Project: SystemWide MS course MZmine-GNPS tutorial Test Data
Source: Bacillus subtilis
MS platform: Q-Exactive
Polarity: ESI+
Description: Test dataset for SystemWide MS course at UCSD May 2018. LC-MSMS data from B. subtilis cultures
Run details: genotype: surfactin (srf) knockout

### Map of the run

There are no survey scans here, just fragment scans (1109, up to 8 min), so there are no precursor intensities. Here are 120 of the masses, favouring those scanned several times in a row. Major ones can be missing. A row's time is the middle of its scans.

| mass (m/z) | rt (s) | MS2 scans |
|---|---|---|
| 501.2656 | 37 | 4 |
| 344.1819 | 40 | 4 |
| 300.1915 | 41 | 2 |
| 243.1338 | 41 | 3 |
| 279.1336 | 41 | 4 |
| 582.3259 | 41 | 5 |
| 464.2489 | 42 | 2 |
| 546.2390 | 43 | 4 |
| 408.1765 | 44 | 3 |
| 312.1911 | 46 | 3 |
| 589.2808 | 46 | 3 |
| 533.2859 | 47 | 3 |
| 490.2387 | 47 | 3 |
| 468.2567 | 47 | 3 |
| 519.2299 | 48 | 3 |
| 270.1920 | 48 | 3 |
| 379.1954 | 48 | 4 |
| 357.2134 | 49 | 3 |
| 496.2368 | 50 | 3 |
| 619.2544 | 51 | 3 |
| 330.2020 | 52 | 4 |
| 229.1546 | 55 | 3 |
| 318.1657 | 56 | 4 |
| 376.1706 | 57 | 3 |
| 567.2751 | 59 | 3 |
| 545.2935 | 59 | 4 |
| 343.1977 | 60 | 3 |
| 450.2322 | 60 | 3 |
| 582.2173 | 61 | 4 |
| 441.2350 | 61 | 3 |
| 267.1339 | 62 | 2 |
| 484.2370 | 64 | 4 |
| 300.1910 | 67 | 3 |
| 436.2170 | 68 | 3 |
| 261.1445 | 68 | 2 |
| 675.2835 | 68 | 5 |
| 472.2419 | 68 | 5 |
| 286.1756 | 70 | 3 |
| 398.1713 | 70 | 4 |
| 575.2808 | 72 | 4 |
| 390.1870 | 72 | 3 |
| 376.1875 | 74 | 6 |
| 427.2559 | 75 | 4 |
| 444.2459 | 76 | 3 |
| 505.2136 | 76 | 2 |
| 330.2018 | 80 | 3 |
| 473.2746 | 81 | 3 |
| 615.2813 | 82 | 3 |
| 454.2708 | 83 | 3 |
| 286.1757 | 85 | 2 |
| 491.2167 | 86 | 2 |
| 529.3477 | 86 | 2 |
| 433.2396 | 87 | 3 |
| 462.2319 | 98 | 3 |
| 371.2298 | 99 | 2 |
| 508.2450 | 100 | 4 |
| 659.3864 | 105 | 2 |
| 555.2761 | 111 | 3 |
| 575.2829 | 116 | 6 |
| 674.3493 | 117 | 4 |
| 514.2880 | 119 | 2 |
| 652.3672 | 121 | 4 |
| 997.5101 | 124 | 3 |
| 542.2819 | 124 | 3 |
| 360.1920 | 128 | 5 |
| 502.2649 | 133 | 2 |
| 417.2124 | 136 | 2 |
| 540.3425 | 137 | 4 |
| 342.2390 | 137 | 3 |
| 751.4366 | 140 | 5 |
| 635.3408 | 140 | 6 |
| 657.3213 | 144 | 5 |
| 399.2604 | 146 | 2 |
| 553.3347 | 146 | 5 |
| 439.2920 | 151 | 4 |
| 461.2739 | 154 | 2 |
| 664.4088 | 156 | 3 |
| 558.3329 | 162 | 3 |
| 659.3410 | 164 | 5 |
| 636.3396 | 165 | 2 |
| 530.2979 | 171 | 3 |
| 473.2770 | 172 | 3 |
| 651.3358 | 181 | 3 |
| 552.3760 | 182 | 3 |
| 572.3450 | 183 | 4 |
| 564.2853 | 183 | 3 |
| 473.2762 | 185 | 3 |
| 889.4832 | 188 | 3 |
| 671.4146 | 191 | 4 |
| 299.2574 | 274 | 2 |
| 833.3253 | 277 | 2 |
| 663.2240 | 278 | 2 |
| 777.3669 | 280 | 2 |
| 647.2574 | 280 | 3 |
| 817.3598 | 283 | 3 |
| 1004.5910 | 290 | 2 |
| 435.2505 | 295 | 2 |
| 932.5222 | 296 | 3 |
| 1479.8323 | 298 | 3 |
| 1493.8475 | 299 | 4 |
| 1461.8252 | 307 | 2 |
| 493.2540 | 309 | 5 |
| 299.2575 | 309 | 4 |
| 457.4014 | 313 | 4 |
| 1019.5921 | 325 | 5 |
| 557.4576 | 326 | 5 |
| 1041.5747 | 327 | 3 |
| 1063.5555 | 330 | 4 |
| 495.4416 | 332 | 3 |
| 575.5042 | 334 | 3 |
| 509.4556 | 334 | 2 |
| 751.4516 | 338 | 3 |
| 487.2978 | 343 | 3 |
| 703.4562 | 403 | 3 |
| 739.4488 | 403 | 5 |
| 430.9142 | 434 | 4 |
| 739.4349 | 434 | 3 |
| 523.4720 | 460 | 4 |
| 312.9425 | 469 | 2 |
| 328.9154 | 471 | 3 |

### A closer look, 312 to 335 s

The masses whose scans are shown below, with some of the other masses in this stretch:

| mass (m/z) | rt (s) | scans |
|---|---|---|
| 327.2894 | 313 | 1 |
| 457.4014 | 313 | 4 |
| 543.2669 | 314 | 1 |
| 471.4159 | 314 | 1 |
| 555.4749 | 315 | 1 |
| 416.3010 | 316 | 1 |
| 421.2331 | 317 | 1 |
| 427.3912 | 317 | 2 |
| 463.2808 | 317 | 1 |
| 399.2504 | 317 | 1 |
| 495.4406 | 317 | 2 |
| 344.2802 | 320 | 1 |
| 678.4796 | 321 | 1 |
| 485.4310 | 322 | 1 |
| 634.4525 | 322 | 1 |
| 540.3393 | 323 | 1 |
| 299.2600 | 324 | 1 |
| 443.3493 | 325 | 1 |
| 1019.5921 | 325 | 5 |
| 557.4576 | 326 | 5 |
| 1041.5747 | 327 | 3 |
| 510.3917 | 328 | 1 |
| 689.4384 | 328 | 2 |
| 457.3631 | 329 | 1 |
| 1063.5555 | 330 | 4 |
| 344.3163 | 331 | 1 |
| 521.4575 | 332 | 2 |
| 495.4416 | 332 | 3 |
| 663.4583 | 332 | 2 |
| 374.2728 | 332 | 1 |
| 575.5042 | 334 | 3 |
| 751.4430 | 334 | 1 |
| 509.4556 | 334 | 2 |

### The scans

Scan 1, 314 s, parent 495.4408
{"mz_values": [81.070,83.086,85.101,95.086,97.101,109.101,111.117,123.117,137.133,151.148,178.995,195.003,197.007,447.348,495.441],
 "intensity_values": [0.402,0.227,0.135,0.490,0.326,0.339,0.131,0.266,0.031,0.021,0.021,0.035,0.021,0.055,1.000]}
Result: Best ion formula, uncertain: C31H59O4+.
Annotated peaks: 495.441 = precursor; 151.148 = C11H19+; 137.133 = C10H17+; 123.117 = C9H15+; 111.117 = C8H15+; 109.101 = C8H13+; 97.101 = C7H13+; 95.086 = C7H11+; 85.101 = C6H13+; 83.086 = C6H11+; 81.070 = C6H9+

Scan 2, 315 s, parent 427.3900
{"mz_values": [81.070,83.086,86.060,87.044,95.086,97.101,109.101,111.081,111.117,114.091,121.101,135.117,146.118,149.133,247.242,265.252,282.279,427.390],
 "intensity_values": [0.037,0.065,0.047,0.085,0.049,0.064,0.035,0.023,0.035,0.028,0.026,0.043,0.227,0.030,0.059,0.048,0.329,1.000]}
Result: Best ion formula, uncertain: C25H51N2O3+.
Annotated peaks: 427.390 = precursor; 282.279 = C18H36NO+; 265.252 = C18H33O+; 149.133 = C11H17+; 146.118 = C7H16NO2+; 135.117 = C10H15+; 121.101 = C9H13+; 114.091 = C6H12NO+; 111.117 = C8H15+; 111.081 = C7H11O+; 109.101 = C8H13+; 97.101 = C7H13+; 95.086 = C7H11+; 87.044 = C4H7O2+; 86.060 = C4H8NO+; 83.086 = C6H11+; 81.070 = C6H9+

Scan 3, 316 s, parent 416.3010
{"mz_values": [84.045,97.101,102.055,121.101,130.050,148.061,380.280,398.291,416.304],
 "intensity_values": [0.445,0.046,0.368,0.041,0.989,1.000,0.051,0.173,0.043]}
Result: C22H42NO6+; most likely C22H41NO6 as [M+H]+. No structure assigned. Class: Carboxylic acids and derivatives.
Structure candidates for C22H41NO6 [M+H]+, most likely first: CCCCCCCCCCCCCCC(O)CC(=O)NC(CCC(=O)O)C(=O)O (in silico), p=19%; something else, p=81%
Annotated peaks: 416.304 = precursor; 398.291 = C22H40NO5+; 380.280 = C22H38NO4+; 148.061 = C5H10NO4+; 130.050 = C5H8NO3+; 121.101 = C9H13+; 102.055 = C4H8NO2+; 97.101 = C7H13+; 84.045 = C4H6NO+

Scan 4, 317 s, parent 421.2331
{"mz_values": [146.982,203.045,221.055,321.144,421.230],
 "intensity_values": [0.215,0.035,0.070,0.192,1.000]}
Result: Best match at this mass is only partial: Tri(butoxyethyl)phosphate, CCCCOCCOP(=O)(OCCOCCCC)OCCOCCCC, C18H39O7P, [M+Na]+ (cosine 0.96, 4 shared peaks). Ranked ion formulas (unconfirmed): C18H39NaO7P+ 0.54. If right, neutral C18H39O7P, [M+Na]+. If C18H39NaO7P+: fragments: 321.144 C12H27NaO6P+, 221.055 C6H15NaO5P+, 203.045 C6H13NaO4P+, 146.982 C2H5NaO4P+.

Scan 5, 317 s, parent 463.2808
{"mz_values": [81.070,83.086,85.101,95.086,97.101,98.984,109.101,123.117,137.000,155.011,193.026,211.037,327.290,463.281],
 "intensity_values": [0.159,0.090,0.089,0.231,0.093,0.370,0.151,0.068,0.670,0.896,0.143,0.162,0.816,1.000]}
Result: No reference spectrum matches. Ranked ion formulas (unconfirmed): C23H44O7P+ 0.29. Low-mass fragments fit 123.117 C9H15+, 109.101 C8H13+, 97.101 C7H13+, 95.086 C7H11+, 85.101 C6H13+, 83.086 C6H11+, 81.070 C6H9+.

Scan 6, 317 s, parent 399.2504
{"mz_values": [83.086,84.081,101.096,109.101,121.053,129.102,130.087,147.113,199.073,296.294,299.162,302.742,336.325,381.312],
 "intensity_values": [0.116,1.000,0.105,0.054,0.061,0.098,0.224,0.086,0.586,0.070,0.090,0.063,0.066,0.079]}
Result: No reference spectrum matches. Ranked ion formulas (unconfirmed): C21H31N6O2+ 0.14. Low-mass fragments fit 147.113 C6H15N2O2+, 130.087 C6H12NO2+, 109.101 C8H13+, 101.096 C6H13O+, 84.081 C5H10N+, 83.086 C6H11+. Possible markers: 84.081 (lysine or pipecolate immonium).

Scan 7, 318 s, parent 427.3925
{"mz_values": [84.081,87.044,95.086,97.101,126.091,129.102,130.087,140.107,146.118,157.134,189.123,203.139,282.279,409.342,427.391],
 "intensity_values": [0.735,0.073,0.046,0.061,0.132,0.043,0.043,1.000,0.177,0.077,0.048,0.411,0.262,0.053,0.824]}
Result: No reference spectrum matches. Formula: undetermined. Low-mass fragments fit 157.134 C8H17N2O+, 140.107 C8H14NO+, 97.101 C7H13+, 87.044 C4H7O2+, 84.081 C5H10N+. Possible markers: 84.081 (lysine or pipecolate immonium).

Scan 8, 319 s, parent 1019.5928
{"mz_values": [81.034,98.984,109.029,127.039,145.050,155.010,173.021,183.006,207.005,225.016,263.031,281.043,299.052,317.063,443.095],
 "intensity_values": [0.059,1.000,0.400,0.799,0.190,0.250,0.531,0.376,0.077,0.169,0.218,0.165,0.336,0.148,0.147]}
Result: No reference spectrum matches. Formula: undetermined. Low-mass fragments fit 109.029 C6H5O2+, 81.034 C5H5O+.

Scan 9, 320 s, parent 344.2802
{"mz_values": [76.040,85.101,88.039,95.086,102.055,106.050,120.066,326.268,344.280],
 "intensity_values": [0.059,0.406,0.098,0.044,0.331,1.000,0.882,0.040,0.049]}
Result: The ion is C19H38NO4+. Class: Carboxylic acids and derivatives.
Annotated peaks: 344.280 = precursor; 326.268 = C19H36NO3+; 120.066 = C4H10NO3+; 106.050 = C3H8NO3+; 102.055 = C4H8NO2+; 95.086 = C7H11+; 88.039 = C3H6NO2+; 85.101 = C6H13+; 76.040 = C2H6NO2+

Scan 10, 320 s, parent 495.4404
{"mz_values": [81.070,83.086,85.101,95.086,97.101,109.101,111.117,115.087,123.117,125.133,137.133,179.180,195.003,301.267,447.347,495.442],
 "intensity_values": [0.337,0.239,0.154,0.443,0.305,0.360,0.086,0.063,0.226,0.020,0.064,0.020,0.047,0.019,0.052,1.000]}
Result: Best ion formula, uncertain: C31H59O4+.
Annotated peaks: 495.442 = precursor; 179.180 = C13H23+; 137.133 = C10H17+; 125.133 = C9H17+; 123.117 = C9H15+; 111.117 = C8H15+; 109.101 = C8H13+; 97.101 = C7H13+; 95.086 = C7H11+; 85.101 = C6H13+; 83.086 = C6H11+; 81.070 = C6H9+

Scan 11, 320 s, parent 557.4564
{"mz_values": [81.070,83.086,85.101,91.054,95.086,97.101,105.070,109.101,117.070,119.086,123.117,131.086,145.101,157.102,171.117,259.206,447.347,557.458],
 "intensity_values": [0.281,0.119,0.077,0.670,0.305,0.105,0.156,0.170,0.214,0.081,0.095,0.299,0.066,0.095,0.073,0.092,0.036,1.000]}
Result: Best ion formula, uncertain: C34H62NaO4+. Another ion of the same compound would help confirm this.
Annotated peaks: 557.458 = precursor; 259.206 = C18H27O+; 171.117 = C13H15+; 157.102 = C12H13+; 145.101 = C11H13+; 131.086 = C10H11+; 123.117 = C9H15+; 119.086 = C9H11+; 117.070 = C9H9+; 109.101 = C8H13+; 105.070 = C8H9+; 97.101 = C7H13+; 95.086 = C7H11+; 91.054 = C7H7+; 85.101 = C6H13+; 83.086 = C6H11+; 81.070 = C6H9+

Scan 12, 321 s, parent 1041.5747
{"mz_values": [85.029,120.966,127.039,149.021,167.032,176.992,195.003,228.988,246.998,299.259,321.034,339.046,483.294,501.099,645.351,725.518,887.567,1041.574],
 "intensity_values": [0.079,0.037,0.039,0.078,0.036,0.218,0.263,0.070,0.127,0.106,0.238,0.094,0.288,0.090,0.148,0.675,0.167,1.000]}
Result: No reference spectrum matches. Formula: undetermined. Low-mass fragments fit 127.039 C6H7O3+, 85.029 C4H5O2+.

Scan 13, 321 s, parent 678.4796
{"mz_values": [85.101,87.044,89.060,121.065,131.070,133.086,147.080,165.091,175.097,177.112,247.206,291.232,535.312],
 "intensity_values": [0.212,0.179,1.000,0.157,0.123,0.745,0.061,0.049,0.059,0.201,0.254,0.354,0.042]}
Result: [M+NH4]+ of C35H64O11; a weak lead is CCCCCCCCCc1ccc(OCCOCCOCCOCCOCCOCCOCCOCCOCCOCCO)cc1 or something close to it.
Structure candidates for C35H64O11 [M+NH4]+, most likely first: CCCCCCCCCc1ccc(OCCOCCOCCOCCOCCOCCOCCOCCOCCOCCO)cc1, p=18%; CCCCCCC(C)(C)c1ccc(OCCOCCOCCOCCOCCOCCOCCOCCOCCOCCO)cc1, p=14%; CC(C)CC(C)CC(C)c1ccc(OCCOCCOCCOCCOCCOCCOCCOCCOCCOCCO)cc1, p=6%; something else, p=62%
Annotated peaks: 535.312 = C26H47O11+; 291.232 = C19H31O2+; 247.206 = C17H27O+; 177.112 = C8H17O4+; 175.097 = C8H15O4+; 165.091 = C10H13O2+; 147.080 = C10H11O+; 133.086 = C6H13O3+; 131.070 = C6H11O3+; 121.065 = C8H9O+; 89.060 = C4H9O2+; 87.044 = C4H7O2+; 85.101 = C6H13+

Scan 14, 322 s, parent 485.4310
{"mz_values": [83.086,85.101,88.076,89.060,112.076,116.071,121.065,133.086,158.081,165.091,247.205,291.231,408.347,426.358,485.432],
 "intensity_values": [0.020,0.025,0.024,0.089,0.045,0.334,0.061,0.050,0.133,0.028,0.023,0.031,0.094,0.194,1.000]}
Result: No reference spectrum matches. Formula: undetermined. Precursor loses C3H9N to 426.358. Low-mass fragments fit 158.081 C7H12NO3+, 116.071 C5H10NO2+, 89.060 C4H9O2+, 88.076 C4H10NO+, 85.101 C6H13+, 83.086 C6H11+. Possible markers: 89.060 (polyethylene glycol unit).

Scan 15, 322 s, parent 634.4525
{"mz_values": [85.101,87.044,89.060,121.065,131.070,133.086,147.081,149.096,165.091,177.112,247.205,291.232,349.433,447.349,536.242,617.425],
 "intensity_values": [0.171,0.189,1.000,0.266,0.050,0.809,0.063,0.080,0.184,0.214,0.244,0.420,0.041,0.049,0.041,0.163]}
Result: Level 3: C33H60O10 | [M+NH4]+ | Nonoxynol-9 or isomer | CCCCCCCCCc1ccc(OCCOCCOCCOCCOCCOCCOCCOCCOCCO)cc1. Compound class: Benzenoids / Phenol ethers.
Annotated peaks: 617.425 = C33H61O10+; 291.232 = C19H31O2+; 247.205 = C17H27O+; 177.112 = C8H17O4+; 165.091 = C10H13O2+; 149.096 = C10H13O+; 147.081 = C10H11O+; 133.086 = C6H13O3+; 131.070 = C6H11O3+; 121.065 = C8H9O+; 89.060 = C4H9O2+; 87.044 = C4H7O2+; 85.101 = C6H13+

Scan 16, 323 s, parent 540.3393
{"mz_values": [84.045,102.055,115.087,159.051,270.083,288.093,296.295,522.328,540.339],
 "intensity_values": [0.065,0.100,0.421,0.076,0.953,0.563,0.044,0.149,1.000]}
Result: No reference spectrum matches. Formula: undetermined. Precursor loses H2O to 522.328. Low-mass fragments fit 115.087 C5H11N2O+, 102.055 C4H8NO2+, 84.045 C4H6NO+.

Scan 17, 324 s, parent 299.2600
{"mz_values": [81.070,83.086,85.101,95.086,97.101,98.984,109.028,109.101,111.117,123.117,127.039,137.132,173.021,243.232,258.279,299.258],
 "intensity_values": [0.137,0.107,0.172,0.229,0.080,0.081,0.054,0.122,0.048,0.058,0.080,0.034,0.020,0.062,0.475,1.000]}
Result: The ion is C18H35O3+.
Structure candidates for C18H34O3 [M+H]+, most likely first: FA 18:1+1O, CCCCCCCCC1OC1CCCCCCCC(=O)O, p=7%; something else, p=93%
Annotated peaks: 299.258 = precursor; 243.232 = C15H31O2+; 137.132 = C10H17+; 123.117 = C9H15+; 111.117 = C8H15+; 109.101 = C8H13+; 97.101 = C7H13+; 95.086 = C7H11+; 85.101 = C6H13+; 83.086 = C6H11+; 81.070 = C6H9+

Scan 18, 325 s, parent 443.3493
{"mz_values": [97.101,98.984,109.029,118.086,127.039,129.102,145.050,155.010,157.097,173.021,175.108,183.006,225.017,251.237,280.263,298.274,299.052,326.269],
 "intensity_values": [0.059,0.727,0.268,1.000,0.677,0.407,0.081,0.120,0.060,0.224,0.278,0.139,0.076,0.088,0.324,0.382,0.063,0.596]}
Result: C24H47N2O5+; most likely C24H46N2O5 as [M+H]+. No structure assigned. Class: Carboxylic acids and derivatives.
Structure candidates for C24H46N2O5 [M+H]+, most likely first: CCCCCCCCCCCCCCC(O)CC(=O)NCC(=O)NC(C(=O)O)C(C)C (in silico), p=22%; something else, p=78%
Annotated peaks: 326.269 = C19H36NO3+; 298.274 = C18H36NO2+; 280.263 = C18H34NO+; 251.237 = C17H31O+; 175.108 = C7H15N2O3+; 157.097 = C7H13N2O2+; 145.050 = C6H9O4+; 129.102 = C6H13N2O+; 127.039 = C6H7O3+; 118.086 = C5H12NO2+; 109.029 = C6H5O2+; 97.101 = C7H13+

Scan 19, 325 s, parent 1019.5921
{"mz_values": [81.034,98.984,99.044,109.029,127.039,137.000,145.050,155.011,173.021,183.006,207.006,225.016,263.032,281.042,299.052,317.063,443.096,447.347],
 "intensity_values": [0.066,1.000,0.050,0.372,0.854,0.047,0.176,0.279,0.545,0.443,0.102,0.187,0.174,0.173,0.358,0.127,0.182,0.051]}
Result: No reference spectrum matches. Formula: undetermined. Low-mass fragments fit 127.039 C6H7O3+, 109.029 C6H5O2+, 99.044 C5H7O2+, 81.034 C5H5O+.

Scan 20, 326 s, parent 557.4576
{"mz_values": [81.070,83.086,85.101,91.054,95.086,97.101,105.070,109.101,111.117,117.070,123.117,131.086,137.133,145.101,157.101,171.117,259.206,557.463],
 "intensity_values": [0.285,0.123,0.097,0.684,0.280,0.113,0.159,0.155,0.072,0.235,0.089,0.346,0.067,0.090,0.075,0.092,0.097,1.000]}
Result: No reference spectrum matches. Ranked ion formulas (unconfirmed): C36H61O4+ 0.86. If C36H61O4+: peaks explained: 259.206 C18H27O+, 171.117 C13H15+, 157.101 C12H13+, 145.101 C11H13+, 137.133 C10H17+, 131.086 C10H11+, 123.117 C9H15+, 117.070 C9H9+, 111.117 C8H15+, 109.101 C8H13+, 105.070 C8H9+, 97.101 C7H13+, 95.086 C7H11+, 91.054 C7H7+, 85.101 C6H13+, 83.086 C6H11+, 81.070 C6H9+.

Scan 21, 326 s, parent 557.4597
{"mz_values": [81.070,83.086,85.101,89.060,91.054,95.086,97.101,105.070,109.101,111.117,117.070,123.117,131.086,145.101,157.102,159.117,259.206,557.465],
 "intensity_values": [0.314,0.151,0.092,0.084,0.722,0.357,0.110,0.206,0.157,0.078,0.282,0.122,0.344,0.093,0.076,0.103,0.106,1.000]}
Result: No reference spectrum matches. Ranked ion formulas (unconfirmed): C36H61O4+ 0.38; C33H65O4S+ 0.26. Low-mass fragments fit 159.117 C12H15+, 157.102 C12H13+, 145.101 C11H13+, 131.086 C10H11+, 123.117 C9H15+, 117.070 C9H9+, 111.117 C8H15+, 109.101 C8H13+, 105.070 C8H9+, 97.101 C7H13+, 95.086 C7H11+, 91.054 C7H7+, 89.060 C4H9O2+, 85.101 C6H13+, 83.086 C6H11+, 81.070 C6H9+. Possible markers: 91.054 (benzyl or tropylium).

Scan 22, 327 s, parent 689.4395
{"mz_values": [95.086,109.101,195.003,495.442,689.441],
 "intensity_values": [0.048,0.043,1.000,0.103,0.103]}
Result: C34H67NaO10P+; most likely C34H67O10P as [M+Na]+. No structure assigned. Class: Glycerophospholipids.
Annotated peaks: 689.441 = precursor; 495.442 = C31H59O4+; 195.003 = C3H9NaO6P+; 109.101 = C8H13+; 95.086 = C7H11+

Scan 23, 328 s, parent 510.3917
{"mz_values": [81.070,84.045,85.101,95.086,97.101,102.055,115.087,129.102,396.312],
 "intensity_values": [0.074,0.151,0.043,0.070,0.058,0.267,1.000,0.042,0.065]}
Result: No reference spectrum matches. Ranked ion formulas (unconfirmed): C28H52N3O5+ 0.10. Low-mass fragments fit 115.087 C5H11N2O+, 102.055 C4H8NO2+, 97.101 C7H13+, 95.086 C7H11+, 84.045 C4H6NO+, 81.070 C6H9+. Possible markers: 84.045 (glutamate or glutamine fragment).

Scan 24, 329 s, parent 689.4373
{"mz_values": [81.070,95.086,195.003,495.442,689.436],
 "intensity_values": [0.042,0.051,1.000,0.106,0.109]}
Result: C34H67NaO10P+; most likely C34H67O10P as [M+Na]+. No structure assigned. Class: Glycerophospholipids.
Annotated peaks: 689.436 = precursor; 495.442 = C31H59O4+; 195.003 = C3H9NaO6P+; 95.086 = C7H11+; 81.070 = C6H9+

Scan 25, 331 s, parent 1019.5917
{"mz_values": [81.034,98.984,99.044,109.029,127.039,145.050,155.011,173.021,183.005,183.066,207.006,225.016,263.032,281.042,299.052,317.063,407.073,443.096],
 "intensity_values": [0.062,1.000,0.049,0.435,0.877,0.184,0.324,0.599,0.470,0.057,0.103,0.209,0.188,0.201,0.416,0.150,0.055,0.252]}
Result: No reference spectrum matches. Formula: undetermined. Low-mass fragments fit 127.039 C6H7O3+, 109.029 C6H5O2+, 81.034 C5H5O+.

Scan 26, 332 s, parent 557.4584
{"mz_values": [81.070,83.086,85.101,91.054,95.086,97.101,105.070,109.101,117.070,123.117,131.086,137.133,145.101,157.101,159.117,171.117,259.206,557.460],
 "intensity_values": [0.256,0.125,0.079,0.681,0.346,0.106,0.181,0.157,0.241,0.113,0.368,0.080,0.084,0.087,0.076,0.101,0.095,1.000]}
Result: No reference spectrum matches. Ranked ion formulas (unconfirmed): C36H61O4+ 0.59; C33H65O4S+ 0.37. If C36H61O4+: fragments: 259.206 C18H27O+, 171.117 C13H15+, 159.117 C12H15+, 157.101 C12H13+, 145.101 C11H13+, 137.133 C10H17+, 131.086 C10H11+, 123.117 C9H15+, 117.070 C9H9+, 109.101 C8H13+, 105.070 C8H9+, 97.101 C7H13+, 95.086 C7H11+, 91.054 C7H7+, 85.101 C6H13+, 83.086 C6H11+, 81.070 C6H9+.

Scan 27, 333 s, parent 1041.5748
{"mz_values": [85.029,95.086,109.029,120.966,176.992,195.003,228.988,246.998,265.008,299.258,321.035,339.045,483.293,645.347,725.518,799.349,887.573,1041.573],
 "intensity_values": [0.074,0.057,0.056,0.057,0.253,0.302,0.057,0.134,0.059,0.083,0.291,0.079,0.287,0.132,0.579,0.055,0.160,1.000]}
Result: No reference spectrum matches. Formula: undetermined. Low-mass fragments fit 109.029 C6H5O2+, 95.086 C7H11+, 85.029 C4H5O2+.

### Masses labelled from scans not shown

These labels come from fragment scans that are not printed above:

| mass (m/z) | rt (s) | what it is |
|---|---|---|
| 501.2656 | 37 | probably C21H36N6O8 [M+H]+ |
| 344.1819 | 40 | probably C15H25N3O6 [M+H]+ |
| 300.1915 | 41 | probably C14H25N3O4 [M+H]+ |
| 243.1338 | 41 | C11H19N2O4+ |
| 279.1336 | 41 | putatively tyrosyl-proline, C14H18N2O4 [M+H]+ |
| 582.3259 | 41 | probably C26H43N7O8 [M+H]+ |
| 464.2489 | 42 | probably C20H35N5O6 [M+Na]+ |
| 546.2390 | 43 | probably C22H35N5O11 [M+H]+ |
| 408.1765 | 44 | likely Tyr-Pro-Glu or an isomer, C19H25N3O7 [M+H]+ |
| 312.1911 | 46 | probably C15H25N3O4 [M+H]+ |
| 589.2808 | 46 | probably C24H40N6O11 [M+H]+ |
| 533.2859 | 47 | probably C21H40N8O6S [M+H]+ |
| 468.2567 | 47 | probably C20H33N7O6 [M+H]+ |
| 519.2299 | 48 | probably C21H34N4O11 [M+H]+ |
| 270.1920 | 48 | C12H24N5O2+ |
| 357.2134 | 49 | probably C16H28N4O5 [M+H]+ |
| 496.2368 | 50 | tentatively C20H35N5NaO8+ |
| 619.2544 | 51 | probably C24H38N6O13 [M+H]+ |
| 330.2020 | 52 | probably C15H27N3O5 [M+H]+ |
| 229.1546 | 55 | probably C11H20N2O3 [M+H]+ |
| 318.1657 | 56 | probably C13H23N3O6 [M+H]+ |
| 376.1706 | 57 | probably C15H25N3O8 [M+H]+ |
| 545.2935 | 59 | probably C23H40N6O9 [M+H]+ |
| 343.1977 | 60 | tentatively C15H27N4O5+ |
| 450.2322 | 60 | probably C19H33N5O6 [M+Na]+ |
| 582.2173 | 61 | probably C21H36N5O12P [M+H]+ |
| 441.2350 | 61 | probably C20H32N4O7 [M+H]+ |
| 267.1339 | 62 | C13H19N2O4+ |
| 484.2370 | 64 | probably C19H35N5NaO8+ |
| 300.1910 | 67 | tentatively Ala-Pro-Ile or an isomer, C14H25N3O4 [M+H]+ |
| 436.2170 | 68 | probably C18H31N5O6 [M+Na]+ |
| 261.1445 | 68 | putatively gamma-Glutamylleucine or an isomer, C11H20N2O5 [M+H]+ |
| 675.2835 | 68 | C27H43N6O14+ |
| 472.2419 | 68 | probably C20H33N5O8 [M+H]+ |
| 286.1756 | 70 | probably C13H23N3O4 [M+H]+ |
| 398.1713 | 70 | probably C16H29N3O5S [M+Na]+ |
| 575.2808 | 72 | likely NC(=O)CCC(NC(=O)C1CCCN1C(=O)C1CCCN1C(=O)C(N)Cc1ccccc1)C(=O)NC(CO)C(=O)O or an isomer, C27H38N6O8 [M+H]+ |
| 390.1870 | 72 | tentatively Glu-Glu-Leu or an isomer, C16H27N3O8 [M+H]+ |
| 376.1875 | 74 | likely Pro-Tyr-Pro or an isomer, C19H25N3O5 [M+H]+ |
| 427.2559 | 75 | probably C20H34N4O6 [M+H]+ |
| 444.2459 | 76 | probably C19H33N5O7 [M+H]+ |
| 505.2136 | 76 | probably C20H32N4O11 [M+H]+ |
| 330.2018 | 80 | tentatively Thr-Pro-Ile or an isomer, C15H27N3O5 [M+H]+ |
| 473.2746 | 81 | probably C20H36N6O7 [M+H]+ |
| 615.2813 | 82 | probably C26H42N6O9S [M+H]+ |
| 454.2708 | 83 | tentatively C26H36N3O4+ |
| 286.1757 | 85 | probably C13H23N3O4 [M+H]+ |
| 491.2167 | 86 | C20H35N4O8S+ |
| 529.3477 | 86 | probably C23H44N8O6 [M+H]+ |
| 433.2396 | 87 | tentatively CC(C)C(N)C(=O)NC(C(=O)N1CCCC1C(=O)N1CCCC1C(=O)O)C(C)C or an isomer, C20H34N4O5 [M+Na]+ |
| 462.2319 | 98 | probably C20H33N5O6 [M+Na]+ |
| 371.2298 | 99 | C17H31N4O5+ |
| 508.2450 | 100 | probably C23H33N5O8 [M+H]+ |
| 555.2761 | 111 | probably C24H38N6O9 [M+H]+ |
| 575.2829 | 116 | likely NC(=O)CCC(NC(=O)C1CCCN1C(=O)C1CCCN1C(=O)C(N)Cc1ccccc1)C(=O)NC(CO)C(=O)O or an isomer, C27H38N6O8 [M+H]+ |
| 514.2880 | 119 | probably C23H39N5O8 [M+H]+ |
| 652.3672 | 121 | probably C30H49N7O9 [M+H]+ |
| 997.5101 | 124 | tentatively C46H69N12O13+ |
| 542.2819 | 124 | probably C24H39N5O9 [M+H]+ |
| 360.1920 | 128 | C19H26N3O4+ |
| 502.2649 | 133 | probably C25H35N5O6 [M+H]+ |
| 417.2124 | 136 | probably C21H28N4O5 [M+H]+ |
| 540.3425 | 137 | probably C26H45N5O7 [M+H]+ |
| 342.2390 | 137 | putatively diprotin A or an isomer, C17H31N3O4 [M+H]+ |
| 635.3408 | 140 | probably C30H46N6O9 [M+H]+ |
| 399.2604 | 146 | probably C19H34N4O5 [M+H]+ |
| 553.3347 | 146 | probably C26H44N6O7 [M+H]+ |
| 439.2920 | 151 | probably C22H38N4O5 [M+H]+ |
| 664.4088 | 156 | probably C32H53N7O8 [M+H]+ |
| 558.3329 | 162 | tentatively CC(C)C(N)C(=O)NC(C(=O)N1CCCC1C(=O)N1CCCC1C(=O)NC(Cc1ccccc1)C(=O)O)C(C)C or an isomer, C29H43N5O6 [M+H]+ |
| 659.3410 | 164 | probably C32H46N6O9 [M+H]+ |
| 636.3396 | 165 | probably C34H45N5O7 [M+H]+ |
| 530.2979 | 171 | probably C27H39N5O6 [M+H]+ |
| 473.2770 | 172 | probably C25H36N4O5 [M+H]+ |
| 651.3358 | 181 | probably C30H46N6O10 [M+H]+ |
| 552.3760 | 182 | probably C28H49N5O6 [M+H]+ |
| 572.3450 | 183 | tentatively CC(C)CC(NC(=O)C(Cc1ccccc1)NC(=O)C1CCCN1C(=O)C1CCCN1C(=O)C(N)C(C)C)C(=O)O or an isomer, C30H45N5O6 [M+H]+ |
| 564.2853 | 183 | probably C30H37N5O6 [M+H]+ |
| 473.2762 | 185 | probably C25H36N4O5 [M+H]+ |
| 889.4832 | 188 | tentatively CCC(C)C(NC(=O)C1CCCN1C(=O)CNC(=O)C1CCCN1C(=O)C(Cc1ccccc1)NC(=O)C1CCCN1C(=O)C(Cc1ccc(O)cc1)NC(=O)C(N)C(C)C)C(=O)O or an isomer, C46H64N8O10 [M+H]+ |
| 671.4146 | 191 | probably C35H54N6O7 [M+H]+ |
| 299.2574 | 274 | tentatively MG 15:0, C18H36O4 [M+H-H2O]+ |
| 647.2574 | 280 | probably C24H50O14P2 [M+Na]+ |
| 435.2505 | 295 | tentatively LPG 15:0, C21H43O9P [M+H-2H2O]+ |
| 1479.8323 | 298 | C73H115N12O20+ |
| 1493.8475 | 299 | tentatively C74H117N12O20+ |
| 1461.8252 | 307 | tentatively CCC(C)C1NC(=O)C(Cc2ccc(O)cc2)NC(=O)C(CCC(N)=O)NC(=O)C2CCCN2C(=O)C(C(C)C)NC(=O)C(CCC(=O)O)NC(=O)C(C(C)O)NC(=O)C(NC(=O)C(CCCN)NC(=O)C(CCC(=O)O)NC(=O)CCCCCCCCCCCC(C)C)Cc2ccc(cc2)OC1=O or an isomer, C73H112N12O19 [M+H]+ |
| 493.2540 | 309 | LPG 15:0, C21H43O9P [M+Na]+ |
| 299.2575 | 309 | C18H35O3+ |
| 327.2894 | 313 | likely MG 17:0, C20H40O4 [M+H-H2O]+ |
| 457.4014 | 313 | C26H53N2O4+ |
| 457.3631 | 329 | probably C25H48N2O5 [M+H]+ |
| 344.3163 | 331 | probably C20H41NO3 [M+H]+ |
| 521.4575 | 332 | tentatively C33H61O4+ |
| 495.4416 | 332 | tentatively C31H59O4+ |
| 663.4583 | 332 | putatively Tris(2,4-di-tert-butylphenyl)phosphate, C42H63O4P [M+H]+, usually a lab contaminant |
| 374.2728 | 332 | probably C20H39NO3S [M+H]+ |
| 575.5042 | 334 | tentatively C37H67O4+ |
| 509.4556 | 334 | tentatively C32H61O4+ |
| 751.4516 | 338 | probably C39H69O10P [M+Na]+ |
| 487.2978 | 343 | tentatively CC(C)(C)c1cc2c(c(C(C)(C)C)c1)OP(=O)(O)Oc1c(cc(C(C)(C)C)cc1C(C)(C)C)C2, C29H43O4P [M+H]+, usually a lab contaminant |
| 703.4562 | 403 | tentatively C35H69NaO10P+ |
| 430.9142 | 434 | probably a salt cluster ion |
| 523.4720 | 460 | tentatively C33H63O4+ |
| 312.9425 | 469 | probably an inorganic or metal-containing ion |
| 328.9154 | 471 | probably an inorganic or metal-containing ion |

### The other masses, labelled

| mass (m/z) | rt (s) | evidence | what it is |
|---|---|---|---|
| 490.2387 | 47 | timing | probably [M+Na]+ of the molecule that gives 468.2567 (C20H33N7O6) |
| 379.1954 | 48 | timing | probably [M+Na]+ of the molecule that gives 357.2134 (C16H28N4O5) |
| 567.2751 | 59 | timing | probably [M+Na]+ of the molecule that gives 545.2935 (C23H40N6O9) |
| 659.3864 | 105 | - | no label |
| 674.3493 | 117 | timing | probably [M+Na]+ of the molecule that gives 652.3672 (C30H49N7O9) |
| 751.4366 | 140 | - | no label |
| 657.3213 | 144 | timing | probably [M+Na]+ of the molecule that gives 635.3408 (C30H46N6O9) |
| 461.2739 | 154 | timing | probably [M+Na]+ of the molecule that gives 439.2920 (C22H38N4O5) |
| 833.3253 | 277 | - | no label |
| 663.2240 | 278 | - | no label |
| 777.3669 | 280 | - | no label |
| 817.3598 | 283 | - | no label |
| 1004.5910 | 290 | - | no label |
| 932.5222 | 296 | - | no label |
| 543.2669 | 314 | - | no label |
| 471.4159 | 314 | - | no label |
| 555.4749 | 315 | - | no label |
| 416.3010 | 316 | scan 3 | probably C22H41NO6 [M+H]+ |
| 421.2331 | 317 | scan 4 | no label |
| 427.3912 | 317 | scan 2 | tentatively C25H51N2O3+ |
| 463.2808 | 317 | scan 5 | no label |
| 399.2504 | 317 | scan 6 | no label |
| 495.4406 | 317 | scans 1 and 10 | tentatively C31H59O4+ |
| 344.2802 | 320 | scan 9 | C19H38NO4+ |
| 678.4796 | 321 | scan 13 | tentatively CCCCCCCCCc1ccc(OCCOCCOCCOCCOCCOCCOCCOCCOCCOCCO)cc1 or an isomer, C35H64O11 [M+NH4]+, usually a lab contaminant |
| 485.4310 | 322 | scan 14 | no label |
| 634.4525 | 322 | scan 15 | tentatively Nonoxynol-9 or an isomer, C33H60O10 [M+NH4]+, usually a lab contaminant |
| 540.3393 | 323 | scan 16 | no label |
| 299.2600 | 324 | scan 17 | C18H35O3+ |
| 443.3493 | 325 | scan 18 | probably C24H46N2O5 [M+H]+ |
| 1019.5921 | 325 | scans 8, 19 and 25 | no label |
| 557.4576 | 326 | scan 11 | tentatively C34H62NaO4+ |
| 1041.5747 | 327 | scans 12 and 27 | no label |
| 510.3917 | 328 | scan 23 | no label |
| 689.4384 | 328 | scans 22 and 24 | probably C34H67O10P [M+Na]+ |
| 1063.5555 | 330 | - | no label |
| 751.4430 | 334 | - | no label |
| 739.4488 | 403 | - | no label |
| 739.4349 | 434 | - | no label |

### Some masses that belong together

- At 47 s, 2 masses probably come from one molecule, C20H33N7O6: 468.2567 [M+H]+ and 490.2387 [M+Na]+.
- At 49 s, 2 masses probably come from one molecule, C16H28N4O5: 357.2134 [M+H]+ and 379.1954 [M+Na]+.
- At 59 s, 2 masses probably come from one molecule, C23H40N6O9: 545.2935 [M+H]+ and 567.2751 [M+Na]+.
- At 121 s, 2 masses probably come from one molecule, C30H49N7O9: 652.3672 [M+H]+ and 674.3493 [M+Na]+.
- At 140 s, 2 masses probably come from one molecule, C30H46N6O9: 635.3408 [M+H]+ and 657.3213 [M+Na]+.
- At 151 s, 2 masses probably come from one molecule, C22H38N4O5: 439.2920 [M+H]+ and 461.2739 [M+Na]+.